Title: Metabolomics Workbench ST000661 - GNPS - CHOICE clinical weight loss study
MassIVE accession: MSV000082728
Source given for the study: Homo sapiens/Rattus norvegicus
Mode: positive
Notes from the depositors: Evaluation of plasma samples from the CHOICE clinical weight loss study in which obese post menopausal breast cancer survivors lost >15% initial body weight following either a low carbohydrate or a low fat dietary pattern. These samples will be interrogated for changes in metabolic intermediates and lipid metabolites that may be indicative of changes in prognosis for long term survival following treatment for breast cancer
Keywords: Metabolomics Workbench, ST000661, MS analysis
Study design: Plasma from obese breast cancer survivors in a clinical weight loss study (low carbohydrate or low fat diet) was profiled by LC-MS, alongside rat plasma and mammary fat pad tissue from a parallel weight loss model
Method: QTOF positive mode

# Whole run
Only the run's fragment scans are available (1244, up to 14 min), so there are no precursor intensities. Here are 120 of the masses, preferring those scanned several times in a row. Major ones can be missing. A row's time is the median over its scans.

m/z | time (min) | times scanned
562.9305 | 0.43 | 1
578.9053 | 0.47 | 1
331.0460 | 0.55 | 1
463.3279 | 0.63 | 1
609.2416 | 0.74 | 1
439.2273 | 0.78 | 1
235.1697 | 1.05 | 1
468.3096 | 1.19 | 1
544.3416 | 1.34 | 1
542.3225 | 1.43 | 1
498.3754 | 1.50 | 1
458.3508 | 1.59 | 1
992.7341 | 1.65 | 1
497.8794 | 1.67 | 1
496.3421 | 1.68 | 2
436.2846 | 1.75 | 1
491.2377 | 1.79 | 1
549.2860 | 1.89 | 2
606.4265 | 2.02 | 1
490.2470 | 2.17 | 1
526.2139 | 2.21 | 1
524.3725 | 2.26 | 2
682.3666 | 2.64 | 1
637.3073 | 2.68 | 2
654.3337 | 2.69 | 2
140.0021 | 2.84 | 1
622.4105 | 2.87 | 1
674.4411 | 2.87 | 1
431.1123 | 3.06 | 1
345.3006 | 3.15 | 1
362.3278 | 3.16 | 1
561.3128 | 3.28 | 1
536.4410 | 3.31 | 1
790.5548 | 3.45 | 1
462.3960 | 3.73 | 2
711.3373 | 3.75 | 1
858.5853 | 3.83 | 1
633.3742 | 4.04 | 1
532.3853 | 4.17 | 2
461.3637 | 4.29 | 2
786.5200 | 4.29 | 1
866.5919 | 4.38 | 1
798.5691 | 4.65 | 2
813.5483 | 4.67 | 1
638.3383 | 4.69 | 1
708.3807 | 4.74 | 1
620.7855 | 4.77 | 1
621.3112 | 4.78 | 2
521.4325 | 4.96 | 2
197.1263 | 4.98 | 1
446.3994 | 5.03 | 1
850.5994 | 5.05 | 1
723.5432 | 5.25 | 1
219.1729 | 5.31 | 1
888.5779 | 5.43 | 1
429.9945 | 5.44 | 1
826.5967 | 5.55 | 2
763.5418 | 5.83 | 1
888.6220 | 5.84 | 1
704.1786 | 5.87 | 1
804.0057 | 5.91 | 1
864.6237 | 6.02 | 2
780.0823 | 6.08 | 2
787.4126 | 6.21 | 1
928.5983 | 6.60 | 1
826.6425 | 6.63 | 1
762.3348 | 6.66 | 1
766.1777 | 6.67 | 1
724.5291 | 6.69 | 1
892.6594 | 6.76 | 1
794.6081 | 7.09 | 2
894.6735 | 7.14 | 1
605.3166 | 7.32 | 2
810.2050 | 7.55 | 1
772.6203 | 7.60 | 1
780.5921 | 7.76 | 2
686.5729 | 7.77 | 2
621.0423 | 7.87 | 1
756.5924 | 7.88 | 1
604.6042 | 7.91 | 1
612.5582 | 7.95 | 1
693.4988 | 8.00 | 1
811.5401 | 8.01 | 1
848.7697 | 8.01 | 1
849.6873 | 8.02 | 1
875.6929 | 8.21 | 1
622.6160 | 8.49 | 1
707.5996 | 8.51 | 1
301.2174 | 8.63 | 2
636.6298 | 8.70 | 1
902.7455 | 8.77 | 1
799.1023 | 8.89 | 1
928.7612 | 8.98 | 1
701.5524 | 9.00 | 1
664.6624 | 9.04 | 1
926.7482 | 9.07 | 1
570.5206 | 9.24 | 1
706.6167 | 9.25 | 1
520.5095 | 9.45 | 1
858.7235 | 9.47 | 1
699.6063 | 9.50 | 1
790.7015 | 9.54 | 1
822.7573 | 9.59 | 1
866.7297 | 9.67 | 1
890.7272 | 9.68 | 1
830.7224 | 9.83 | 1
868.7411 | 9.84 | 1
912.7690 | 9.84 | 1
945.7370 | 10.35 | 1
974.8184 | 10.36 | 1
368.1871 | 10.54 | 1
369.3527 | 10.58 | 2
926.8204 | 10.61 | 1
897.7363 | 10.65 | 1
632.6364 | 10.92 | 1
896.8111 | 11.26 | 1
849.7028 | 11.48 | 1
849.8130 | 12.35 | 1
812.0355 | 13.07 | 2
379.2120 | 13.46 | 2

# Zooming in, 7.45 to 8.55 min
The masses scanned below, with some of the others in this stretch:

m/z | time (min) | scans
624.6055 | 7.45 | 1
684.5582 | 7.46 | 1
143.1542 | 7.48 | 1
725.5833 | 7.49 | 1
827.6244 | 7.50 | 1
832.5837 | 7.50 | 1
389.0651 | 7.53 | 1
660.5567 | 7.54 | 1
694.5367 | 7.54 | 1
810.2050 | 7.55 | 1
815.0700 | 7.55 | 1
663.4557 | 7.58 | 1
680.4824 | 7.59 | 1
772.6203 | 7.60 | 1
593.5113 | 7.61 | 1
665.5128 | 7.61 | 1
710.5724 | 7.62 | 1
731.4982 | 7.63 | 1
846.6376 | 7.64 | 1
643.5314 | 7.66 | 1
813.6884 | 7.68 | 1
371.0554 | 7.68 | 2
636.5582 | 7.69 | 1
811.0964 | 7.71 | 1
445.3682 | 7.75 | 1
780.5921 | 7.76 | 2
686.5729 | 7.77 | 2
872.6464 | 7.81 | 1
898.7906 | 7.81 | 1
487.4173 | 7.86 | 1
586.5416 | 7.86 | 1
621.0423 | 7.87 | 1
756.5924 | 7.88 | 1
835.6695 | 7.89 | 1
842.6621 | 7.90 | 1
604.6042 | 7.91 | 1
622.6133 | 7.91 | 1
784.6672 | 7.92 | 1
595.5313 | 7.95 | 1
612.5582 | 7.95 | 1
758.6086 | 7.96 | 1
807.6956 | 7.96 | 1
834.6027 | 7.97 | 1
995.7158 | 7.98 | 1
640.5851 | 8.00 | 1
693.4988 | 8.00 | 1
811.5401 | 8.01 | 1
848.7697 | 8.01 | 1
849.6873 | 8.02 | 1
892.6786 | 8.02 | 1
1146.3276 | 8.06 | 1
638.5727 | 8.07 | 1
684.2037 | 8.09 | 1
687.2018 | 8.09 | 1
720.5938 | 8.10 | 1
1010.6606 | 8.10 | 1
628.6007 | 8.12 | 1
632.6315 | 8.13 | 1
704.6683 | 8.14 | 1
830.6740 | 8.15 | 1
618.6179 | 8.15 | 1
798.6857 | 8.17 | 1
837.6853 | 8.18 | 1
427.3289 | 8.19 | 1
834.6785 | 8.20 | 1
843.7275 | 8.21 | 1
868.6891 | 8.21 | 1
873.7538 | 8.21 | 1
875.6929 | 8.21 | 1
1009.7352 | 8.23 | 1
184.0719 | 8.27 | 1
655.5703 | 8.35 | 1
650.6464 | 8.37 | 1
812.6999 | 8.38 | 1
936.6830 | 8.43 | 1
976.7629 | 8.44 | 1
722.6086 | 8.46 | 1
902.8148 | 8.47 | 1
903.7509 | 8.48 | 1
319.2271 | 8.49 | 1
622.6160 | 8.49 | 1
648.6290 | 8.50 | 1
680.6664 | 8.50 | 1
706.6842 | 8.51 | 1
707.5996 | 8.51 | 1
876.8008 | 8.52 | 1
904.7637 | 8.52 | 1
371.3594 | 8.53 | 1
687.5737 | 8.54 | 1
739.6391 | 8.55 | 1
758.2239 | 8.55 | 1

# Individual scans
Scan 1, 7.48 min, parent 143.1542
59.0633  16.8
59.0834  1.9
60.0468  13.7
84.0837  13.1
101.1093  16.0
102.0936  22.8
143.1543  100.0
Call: Best ion formula, uncertain: C8H19N2+. This spectrum alone may not be enough to confirm it.

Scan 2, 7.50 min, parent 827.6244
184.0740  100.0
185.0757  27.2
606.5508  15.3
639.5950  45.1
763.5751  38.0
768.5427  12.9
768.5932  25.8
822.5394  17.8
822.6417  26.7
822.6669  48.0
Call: Tentatively the lipid PC 38:4 (C46H84NO8P, [M+NH4]+). This ion alone may not settle the call.
Fragment ions: 184.0740 C5H15NO4P+; 763.5751 C44H80N2O6P+; 768.5932 C44H83NO7P+ loss of C2H5NO

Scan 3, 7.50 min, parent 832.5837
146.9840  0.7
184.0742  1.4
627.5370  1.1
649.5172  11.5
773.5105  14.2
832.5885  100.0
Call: Elutes with scan 2, and together they fit one molecule, C46H84NO8P, as [M+NH4]+ there and [M+Na]+ here. So this ion is probably C46H84NNaO8P+.
Fragment ions: 146.9840 C4H4O4P+; 773.5105 C43H75NaO8P+ loss of C3H9N; 832.5885 precursor

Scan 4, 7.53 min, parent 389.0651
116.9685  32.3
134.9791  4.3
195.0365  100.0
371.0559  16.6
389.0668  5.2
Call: The ion at 195.0365 would be the monomer if this is a proton-bound dimer. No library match. No confident formula. Precursor loses H2O to 371.0559.

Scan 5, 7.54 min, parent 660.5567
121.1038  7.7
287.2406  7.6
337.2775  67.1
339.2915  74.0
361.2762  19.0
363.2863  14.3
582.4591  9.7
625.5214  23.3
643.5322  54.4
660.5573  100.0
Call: Composition C41H74NO5+; not identified further. Likely class: Glycerolipids.
Fragment ions: 337.2775 C24H35N+•; 339.2915 C21H39O3+; 361.2762 C23H37O3+; 625.5214 C41H69O4+ loss of H2O + NH3; 643.5322 C41H71O5+ loss of NH3; 660.5573 precursor

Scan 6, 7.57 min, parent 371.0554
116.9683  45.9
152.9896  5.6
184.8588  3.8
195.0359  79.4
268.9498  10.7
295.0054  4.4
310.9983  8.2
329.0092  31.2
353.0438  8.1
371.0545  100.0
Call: Reads as metal adduct ion.

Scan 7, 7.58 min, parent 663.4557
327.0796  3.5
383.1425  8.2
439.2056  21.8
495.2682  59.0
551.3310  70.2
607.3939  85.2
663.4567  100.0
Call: C42H63O4P, seen as [M+H]+. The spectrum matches Tris(2,4-di-tert-butylphenyl)phosphate, CC(C)(C)c1ccc(OP(=O)(Oc2ccc(C(C)(C)C)cc2C(C)(C)C)Oc2ccc(C(C)(C)C)cc2C(C)(C)C)c(C(C)(C)C)c1 (MSI level 2).
Fragment ions: 383.1425 C22H24O4P+; 439.2056 C26H32O4P+; 495.2682 C30H40O4P+; 551.3310 C34H48O4P+; 607.3939 C38H56O4P+ loss of C4H8; 663.4567 precursor

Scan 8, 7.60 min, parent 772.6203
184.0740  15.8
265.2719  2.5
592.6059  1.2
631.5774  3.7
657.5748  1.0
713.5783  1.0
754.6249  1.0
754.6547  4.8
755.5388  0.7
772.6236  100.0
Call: ether phosphatidylcholine; PC O-36:2; C44H86NO7P; [M+H]+.
Fragment ions: 184.0740 C5H15NO4P+; 592.6059 C39H78NO2+; 772.6236 precursor

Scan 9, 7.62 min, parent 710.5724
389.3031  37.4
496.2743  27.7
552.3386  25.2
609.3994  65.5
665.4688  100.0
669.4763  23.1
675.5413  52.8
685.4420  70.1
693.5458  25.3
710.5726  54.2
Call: diacylglycerol; DG 20:4_22:4; C45H72O5; [M+NH4]+.
Fragment ions: 693.5458 C45H73O5+ loss of NH3; 710.5726 precursor

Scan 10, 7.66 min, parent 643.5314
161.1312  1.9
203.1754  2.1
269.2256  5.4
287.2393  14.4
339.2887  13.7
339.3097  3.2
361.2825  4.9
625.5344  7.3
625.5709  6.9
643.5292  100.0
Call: Ion C41H71O5+, likely [M+H]+ of C41H70O5; structure open. Likely class: Glycerolipids.
Fragment ions: 269.2256 C20H29+; 287.2393 C20H31O+; 339.2887 C21H39O3+; 643.5292 precursor

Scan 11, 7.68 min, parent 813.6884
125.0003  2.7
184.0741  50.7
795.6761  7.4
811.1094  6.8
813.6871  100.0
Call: Fragments are those of a sphingomyelin. Mass fits SM 42:2;O2, C47H93N2O6P, as [M+H]+.
Fragment ions: 125.0003 C2H6O4P+; 184.0741 C5H15NO4P+; 795.6761 C47H92N2O5P+ loss of H2O; 813.6871 precursor

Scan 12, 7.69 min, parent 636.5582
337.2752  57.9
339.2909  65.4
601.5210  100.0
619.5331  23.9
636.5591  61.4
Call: [M+NH4]+ of DG 18:1_18:2, C39H70O5 (rule-based lipid annotation).
Fragment ions: 337.2752 C21H37O3+; 339.2909 C21H39O3+; 601.5210 C39H69O4+ loss of H2O + NH3; 619.5331 C39H71O5+ loss of NH3; 636.5591 precursor

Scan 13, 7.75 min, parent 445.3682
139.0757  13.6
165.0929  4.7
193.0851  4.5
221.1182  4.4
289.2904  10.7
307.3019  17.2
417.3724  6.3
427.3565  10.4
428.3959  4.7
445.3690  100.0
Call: Best ion formula, uncertain: C29H49O3+.
Fragment ions: 139.0757 C8H11O2+; 221.1182 C13H17O3+; 289.2904 C21H37+; 307.3019 C21H39O+; 417.3724 C28H49O2+ loss of CO; 427.3565 C29H47O2+ loss of H2O; 445.3690 precursor

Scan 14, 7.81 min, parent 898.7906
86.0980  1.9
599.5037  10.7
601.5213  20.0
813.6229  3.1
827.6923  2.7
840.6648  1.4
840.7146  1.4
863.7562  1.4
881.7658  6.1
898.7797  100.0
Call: [M+NH4]+ of TG 54:5, C57H100O6 (rule-based lipid annotation).
Fragment ions: 599.5037 C39H67O4+; 601.5213 C39H69O4+; 840.7146 C53H94NO6+ loss of C4H10; 863.7562 C57H99O5+ loss of H2O + NH3; 881.7658 C57H101O6+ loss of NH3; 898.7797 precursor

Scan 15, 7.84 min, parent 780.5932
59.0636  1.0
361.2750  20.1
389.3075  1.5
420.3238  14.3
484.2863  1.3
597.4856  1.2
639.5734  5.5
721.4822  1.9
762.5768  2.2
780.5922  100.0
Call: Ion C45H83NO7P+, likely [M+H]+ of C45H82NO7P; structure open. Likely class: Glycerophospholipids.
Fragment ions: 361.2750 C23H37O3+; 389.3075 C25H41O3+; 420.3238 C22H47NO4P+; 484.2863 C25H43NO6P+; 597.4856 C32H70O7P+; 639.5734 C43H75O3+; 780.5922 precursor

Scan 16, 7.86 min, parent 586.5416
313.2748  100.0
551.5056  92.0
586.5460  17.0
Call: [M+NH4]+ of DG 16:0_16:0, C35H68O5 (rule-based lipid annotation).
Fragment ions: 313.2748 C19H37O3+; 551.5056 C35H67O4+ loss of H2O + NH3; 586.5460 precursor

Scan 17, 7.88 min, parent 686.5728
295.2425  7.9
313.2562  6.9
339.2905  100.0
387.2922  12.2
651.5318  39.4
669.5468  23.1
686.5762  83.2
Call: diacylglycerol; DG 18:1_22:5; C43H72O5; [M+NH4]+.
Fragment ions: 295.2425 C22H31+; 339.2905 C21H39O3+; 387.2922 C25H39O3+; 669.5468 C43H73O5+ loss of NH3; 686.5762 precursor

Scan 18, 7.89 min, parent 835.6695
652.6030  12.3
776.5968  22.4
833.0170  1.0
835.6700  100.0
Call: [M+Na]+ of SM 42:2;O2, C47H93N2O6P.
Fragment ions: 776.5968 C44H84NNaO6P+ loss of C3H9N; 835.6700 precursor

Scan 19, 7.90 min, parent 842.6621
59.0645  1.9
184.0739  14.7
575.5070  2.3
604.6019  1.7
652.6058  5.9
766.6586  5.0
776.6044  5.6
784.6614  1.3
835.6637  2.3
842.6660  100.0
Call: Fragments are those of a phosphatidylcholine. Mass fits PC 40:2, C48H92NO8P, as [M+H]+.
Fragment ions: 184.0739 C5H15NO4P+; 575.5070 C37H67O4+; 604.6019 C40H78NO2+; 784.6614 C46H91NO6P+ loss of C2H2O2; 842.6660 precursor

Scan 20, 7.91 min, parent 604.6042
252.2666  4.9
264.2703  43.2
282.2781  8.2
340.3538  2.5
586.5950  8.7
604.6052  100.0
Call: Composition C40H78NO2+; not identified further. Likely class: Sphingolipids.
Fragment ions: 264.2703 C18H34N+; 586.5950 C40H76NO+ loss of H2O; 604.6052 precursor

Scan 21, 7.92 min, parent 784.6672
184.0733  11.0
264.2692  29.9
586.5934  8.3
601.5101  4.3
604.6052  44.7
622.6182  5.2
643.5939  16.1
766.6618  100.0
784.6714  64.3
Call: Ion C46H90NO8+, likely [M+H]+ of C46H89NO8; structure open. Likely class: Sphingolipids.
Fragment ions: 264.2692 C18H34N+; 586.5934 C40H76NO+; 604.6052 C40H78NO2+; 622.6182 C40H80NO3+; 766.6618 C46H88NO7+ loss of H2O; 784.6714 precursor

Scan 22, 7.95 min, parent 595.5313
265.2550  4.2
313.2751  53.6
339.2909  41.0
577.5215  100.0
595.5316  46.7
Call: Best ion formula, uncertain: C37H71O5+.
Fragment ions: 313.2751 C19H37O3+; 339.2909 C21H39O3+; 577.5215 C37H69O4+ loss of H2O; 595.5316 precursor

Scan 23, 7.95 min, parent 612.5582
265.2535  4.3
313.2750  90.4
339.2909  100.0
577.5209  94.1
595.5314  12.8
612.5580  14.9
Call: The fragments point to diacylglycerol: DG 16:0_18:1, C37H70O5, [M+NH4]+.
Fragment ions: 265.2535 C18H33O+; 313.2750 C19H37O3+; 339.2909 C21H39O3+; 577.5209 C37H69O4+ loss of H2O + NH3; 595.5314 C37H71O5+ loss of NH3; 612.5580 precursor

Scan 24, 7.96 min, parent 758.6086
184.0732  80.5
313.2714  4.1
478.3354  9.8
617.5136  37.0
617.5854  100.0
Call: Composition C43H85NO7P+; not identified further. Likely class: Glycerophospholipids.
Fragment ions: 184.0732 C5H15NO4P+; 617.5854 C41H77O3+

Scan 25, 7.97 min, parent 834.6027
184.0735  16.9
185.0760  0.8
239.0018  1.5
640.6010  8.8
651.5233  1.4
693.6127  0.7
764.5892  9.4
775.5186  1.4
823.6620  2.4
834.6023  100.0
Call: phosphatidylcholine; PC 40:6; C48H84NO8P; [M+H]+.
Fragment ions: 184.0735 C5H15NO4P+; 834.6023 precursor

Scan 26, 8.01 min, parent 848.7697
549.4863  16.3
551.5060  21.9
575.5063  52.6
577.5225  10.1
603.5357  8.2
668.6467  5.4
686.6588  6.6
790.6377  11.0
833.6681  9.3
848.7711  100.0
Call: triacylglycerol; TG 50:2; C53H98O6; [M+NH4]+.
Fragment ions: 549.4863 C35H65O4+; 551.5060 C35H67O4+; 575.5063 C37H67O4+; 577.5225 C37H69O4+; 603.5357 C39H71O4+; 668.6467 C46H84O2+•; 686.6588 C46H86O3+•; 848.7711 precursor

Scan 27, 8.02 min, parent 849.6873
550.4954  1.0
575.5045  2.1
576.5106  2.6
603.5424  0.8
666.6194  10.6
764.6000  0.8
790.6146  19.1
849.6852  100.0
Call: [M+Na]+ of SM 43:2;O2, C48H95N2O6P.
Fragment ions: 790.6146 C45H86NNaO6P+ loss of C3H9N; 849.6852 precursor

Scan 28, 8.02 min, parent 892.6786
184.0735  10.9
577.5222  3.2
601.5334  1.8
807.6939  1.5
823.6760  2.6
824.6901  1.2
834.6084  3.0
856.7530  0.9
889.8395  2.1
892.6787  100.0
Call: Lipid: PC 44:5 (C52H94NO8P, [M+H]+).
Fragment ions: 184.0735 C5H15NO4P+; 577.5222 C37H69O4+; 601.5334 C36H74O4P+; 892.6787 precursor

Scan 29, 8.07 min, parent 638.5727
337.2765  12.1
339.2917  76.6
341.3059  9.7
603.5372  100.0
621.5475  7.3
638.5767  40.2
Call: Level 3: DG 18:1_18:1 | C39H72O5 | [M+NH4]+.
Fragment ions: 337.2765 C21H37O3+; 339.2917 C21H39O3+; 341.3059 C21H41O3+; 603.5372 C39H71O4+ loss of H2O + NH3; 621.5475 C39H73O5+ loss of NH3; 638.5767 precursor

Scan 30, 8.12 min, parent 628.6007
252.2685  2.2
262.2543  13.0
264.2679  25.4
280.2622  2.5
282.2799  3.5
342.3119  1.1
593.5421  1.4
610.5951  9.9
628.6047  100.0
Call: Level 3: Cer 42:3;O2 | C42H79NO3 | [M+H-H2O]+. Only the total of carbons and double bonds is known.
Fragment ions: 252.2685 C17H34N+; 262.2543 C18H32N+; 264.2679 C18H34N+; 282.2799 C18H36NO+; 610.5951 C42H76NO+ loss of H2O; 628.6047 precursor

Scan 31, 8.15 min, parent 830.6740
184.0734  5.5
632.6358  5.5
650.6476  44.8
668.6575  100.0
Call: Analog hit: HexCer 42:1;O4 | [M+H]+ | delta -14.0157 | -CH2. Likely C47H91NO10, observed as [M+H]+. Probably one CH2 fewer (demethylated form or lower homolog); the site is not known. Treat the relationship as a lead only.
Fragment ions: 650.6476 C42H84NO3+

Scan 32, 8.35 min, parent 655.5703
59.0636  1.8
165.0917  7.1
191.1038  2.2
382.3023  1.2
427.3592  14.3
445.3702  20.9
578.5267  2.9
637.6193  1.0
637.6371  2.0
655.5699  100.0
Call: Best ion formula, uncertain: C39H76NO6+. What was isolated is the M+1 isotope of that ion.

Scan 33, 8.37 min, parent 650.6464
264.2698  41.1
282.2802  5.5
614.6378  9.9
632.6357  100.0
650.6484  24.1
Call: Level 3: Cer 18:1;O2/24:0 | C42H83NO3 | [M+H]+.
Fragment ions: 264.2698 C18H34N+; 282.2802 C18H36NO+; 632.6357 C42H82NO2+ loss of H2O; 650.6484 precursor

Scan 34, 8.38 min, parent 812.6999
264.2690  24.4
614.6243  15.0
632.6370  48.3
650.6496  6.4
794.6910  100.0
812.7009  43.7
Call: Ion C48H94NO8+, likely [M+H]+ of C48H93NO8; structure open. Likely class: Sphingolipids.
Fragment ions: 264.2690 C18H34N+; 614.6243 C42H80NO+; 632.6370 C42H82NO2+; 650.6496 C42H84NO3+; 794.6910 C48H92NO7+ loss of H2O; 812.7009 precursor

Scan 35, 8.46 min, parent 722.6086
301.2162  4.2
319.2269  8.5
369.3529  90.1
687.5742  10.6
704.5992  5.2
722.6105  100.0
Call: [M+NH4]+ of CE 20:4;O2, C47H76O4.
Fragment ions: 301.2162 C20H29O2+; 319.2269 C20H31O3+; 369.3529 C27H45+; 687.5742 C47H75O3+ loss of H2O + NH3; 704.5992 C47H78NO3+ loss of H2O; 722.6105 precursor

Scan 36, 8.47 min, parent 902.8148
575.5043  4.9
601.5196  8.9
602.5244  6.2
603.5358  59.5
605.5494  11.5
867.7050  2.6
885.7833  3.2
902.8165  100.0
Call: Lipid: TG 54:3 (C57H104O6, [M+NH4]+).
Fragment ions: 575.5043 C37H67O4+; 601.5196 C39H69O4+; 603.5358 C39H71O4+; 605.5494 C39H73O4+; 902.8165 precursor

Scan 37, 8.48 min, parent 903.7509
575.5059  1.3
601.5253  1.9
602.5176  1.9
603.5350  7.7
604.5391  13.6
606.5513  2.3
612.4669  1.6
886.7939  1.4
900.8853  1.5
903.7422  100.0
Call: Composition C55H100NO8+; not identified further. What was isolated is the M+1 isotope of that ion.

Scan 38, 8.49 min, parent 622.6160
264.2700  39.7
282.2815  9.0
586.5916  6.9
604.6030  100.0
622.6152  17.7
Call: Lipid: Cer 18:1;O2/22:0 (C40H79NO3, [M+H]+).
Fragment ions: 264.2700 C18H34N+; 282.2815 C18H36NO+; 586.5916 C40H76NO+ loss of 2 H2O; 604.6030 C40H78NO2+ loss of H2O; 622.6152 precursor

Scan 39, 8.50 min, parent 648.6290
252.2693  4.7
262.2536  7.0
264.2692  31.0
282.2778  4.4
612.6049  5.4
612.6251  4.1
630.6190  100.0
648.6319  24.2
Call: ceramide; Cer 18:1;O2/24:1; C42H81NO3; [M+H]+.
Fragment ions: 252.2693 C17H34N+; 262.2536 C18H32N+; 264.2692 C18H34N+; 630.6190 C42H80NO2+ loss of H2O; 648.6319 precursor

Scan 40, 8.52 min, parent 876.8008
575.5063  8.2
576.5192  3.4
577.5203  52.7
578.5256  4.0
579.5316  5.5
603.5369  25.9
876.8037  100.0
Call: [M+NH4]+ of TG 52:2, C55H102O6 (rule-based lipid annotation).
Fragment ions: 575.5063 C37H67O4+; 576.5192 C33H70NO6+; 577.5203 C37H69O4+; 603.5369 C39H71O4+; 876.8037 precursor

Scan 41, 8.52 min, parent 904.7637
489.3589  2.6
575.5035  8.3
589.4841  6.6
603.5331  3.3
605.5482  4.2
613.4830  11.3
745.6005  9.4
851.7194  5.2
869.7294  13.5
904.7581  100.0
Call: Ion C55H102NO8+, likely [M+NH4]+ of C55H98O8; structure open. Likely class: Glycerolipids.
Fragment ions: 489.3589 C30H49O5+; 575.5035 C37H67O4+; 589.4841 C37H65O5+; 603.5331 C39H71O4+; 745.6005 C46H81O7+; 851.7194 C55H95O6+ loss of 2 H2O + NH3; 869.7294 C55H97O7+ loss of H2O + NH3; 904.7581 precursor

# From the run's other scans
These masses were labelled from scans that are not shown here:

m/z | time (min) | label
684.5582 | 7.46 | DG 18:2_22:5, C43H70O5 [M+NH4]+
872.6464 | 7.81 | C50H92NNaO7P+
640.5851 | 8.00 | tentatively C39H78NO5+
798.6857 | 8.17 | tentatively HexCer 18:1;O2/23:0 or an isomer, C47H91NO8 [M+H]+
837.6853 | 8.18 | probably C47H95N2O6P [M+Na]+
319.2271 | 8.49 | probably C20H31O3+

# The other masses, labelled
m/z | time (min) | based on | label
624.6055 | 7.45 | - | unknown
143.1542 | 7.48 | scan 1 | tentatively C8H19N2+
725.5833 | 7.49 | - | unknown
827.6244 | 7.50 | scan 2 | tentatively PC 38:4, C46H84NO8P [M+NH4]+
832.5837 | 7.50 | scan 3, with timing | probably [M+Na]+ of the molecule that gives 827.6244 (tentatively PC 38:4)
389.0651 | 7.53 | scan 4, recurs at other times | unknown (perhaps background, or a peak's tail)
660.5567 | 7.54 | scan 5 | C41H74NO5+
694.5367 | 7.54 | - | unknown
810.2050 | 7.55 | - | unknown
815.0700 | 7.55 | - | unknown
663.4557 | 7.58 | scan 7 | putatively Tris(2,4-di-tert-butylphenyl)phosphate, C42H63O4P [M+H]+, usually a lab contaminant
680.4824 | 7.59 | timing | probably [M+NH4]+ of the molecule that gives 663.4557 (putatively Tris(2,4-di-tert-butylphenyl)phosphate), usually a lab contaminant
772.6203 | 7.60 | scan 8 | PC O-36:2, C44H86NO7P [M+H]+
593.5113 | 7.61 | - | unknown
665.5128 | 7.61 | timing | probably [M+Na]+ of the molecule that gives 643.5314 (C41H70O5)
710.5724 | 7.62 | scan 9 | DG 20:4_22:4, C45H72O5 [M+NH4]+
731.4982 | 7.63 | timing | probably [M+K]+ of the molecule that gives 710.5724 (DG 20:4_22:4)
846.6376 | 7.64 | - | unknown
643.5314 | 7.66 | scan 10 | probably C41H70O5 [M+H]+
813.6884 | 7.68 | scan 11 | SM 42:2;O2, C47H93N2O6P [M+H]+
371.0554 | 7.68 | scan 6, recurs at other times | probably a metal adduct ion (perhaps background, or a peak's tail)
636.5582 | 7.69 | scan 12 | DG 18:1_18:2, C39H70O5 [M+NH4]+
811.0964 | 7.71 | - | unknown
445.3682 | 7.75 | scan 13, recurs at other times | tentatively C29H49O3+ (perhaps background, or a peak's tail)
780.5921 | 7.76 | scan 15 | probably C45H82NO7P [M+H]+
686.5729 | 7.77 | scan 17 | DG 18:1_22:5, C43H72O5 [M+NH4]+
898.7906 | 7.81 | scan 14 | TG 54:5, C57H100O6 [M+NH4]+
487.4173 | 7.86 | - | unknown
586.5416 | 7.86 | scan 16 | DG 16:0_16:0, C35H68O5 [M+NH4]+
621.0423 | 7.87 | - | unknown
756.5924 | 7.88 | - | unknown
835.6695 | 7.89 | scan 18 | SM 42:2;O2, C47H93N2O6P [M+Na]+
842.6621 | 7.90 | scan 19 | PC 40:2, C48H92NO8P [M+H]+
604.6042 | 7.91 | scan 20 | C40H78NO2+
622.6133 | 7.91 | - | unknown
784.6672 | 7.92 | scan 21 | probably C46H89NO8 [M+H]+
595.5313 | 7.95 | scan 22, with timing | probably [M+H]+ of the molecule that gives 612.5582 (DG 16:0_18:1)
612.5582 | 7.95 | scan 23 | DG 16:0_18:1, C37H70O5 [M+NH4]+
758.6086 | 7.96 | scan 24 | C43H85NO7P+
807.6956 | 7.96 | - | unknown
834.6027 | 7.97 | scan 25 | PC 40:6, C48H84NO8P [M+H]+
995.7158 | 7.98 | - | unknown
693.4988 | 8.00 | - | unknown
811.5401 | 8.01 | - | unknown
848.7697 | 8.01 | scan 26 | TG 50:2, C53H98O6 [M+NH4]+
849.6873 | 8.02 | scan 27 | SM 43:2;O2, C48H95N2O6P [M+Na]+
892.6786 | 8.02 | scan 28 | PC 44:5, C52H94NO8P [M+H]+
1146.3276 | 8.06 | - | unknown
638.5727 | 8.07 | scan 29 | DG 18:1_18:1, C39H72O5 [M+NH4]+
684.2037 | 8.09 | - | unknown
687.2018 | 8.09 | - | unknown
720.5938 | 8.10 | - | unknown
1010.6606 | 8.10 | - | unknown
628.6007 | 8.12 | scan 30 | Cer 42:3;O2, C42H79NO3 [M+H-H2O]+
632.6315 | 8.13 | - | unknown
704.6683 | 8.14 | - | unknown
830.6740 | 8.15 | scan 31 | probably C47H91NO10 [M+H]+
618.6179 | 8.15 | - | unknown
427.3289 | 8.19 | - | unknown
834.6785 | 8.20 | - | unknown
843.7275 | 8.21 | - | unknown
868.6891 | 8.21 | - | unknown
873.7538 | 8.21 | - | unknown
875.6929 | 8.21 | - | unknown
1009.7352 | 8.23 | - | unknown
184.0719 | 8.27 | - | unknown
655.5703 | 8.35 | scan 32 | perhaps an isotope peak of C39H76NO6+
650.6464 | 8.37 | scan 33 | Cer 18:1;O2/24:0, C42H83NO3 [M+H]+
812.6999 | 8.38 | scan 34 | probably C48H93NO8 [M+H]+
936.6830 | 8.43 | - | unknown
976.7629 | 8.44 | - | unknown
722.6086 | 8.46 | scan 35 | CE 20:4;O2, C47H76O4 [M+NH4]+
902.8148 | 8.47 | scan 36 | TG 54:3, C57H104O6 [M+NH4]+
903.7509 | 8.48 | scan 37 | perhaps an isotope peak of C55H100NO8+
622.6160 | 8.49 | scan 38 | Cer 18:1;O2/22:0, C40H79NO3 [M+H]+
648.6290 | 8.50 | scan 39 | Cer 18:1;O2/24:1, C42H81NO3 [M+H]+
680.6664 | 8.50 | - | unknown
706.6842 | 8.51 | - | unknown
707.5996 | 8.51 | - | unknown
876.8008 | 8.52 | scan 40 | TG 52:2, C55H102O6 [M+NH4]+
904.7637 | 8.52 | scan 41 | probably C55H98O8 [M+NH4]+
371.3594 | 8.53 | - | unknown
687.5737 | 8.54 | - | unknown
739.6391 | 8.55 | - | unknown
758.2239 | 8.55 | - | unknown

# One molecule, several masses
- At 7.50 min, 2 masses probably come from one molecule, tentatively PC 38:4 (C46H84NO8P): 827.6244 [M+NH4]+ and 832.5837 [M+Na]+.
- At 7.58 min, 2 masses probably come from one molecule, putatively Tris(2,4-di-tert-butylphenyl)phosphate (C42H63O4P), usually a lab contaminant: 663.4557 [M+H]+ and 680.4824 [M+NH4]+.
- At 7.62 min, 2 masses probably come from one molecule, DG 20:4_22:4 (C45H72O5): 710.5724 [M+NH4]+ and 731.4982 [M+K]+.
- At 7.66 min, 2 masses probably come from one molecule, C41H70O5: 643.5314 [M+H]+ and 665.5128 [M+Na]+.
- At 7.95 min, 2 masses probably come from one molecule, DG 16:0_18:1 (C37H70O5): 612.5582 [M+NH4]+ and 595.5313 [M+H]+.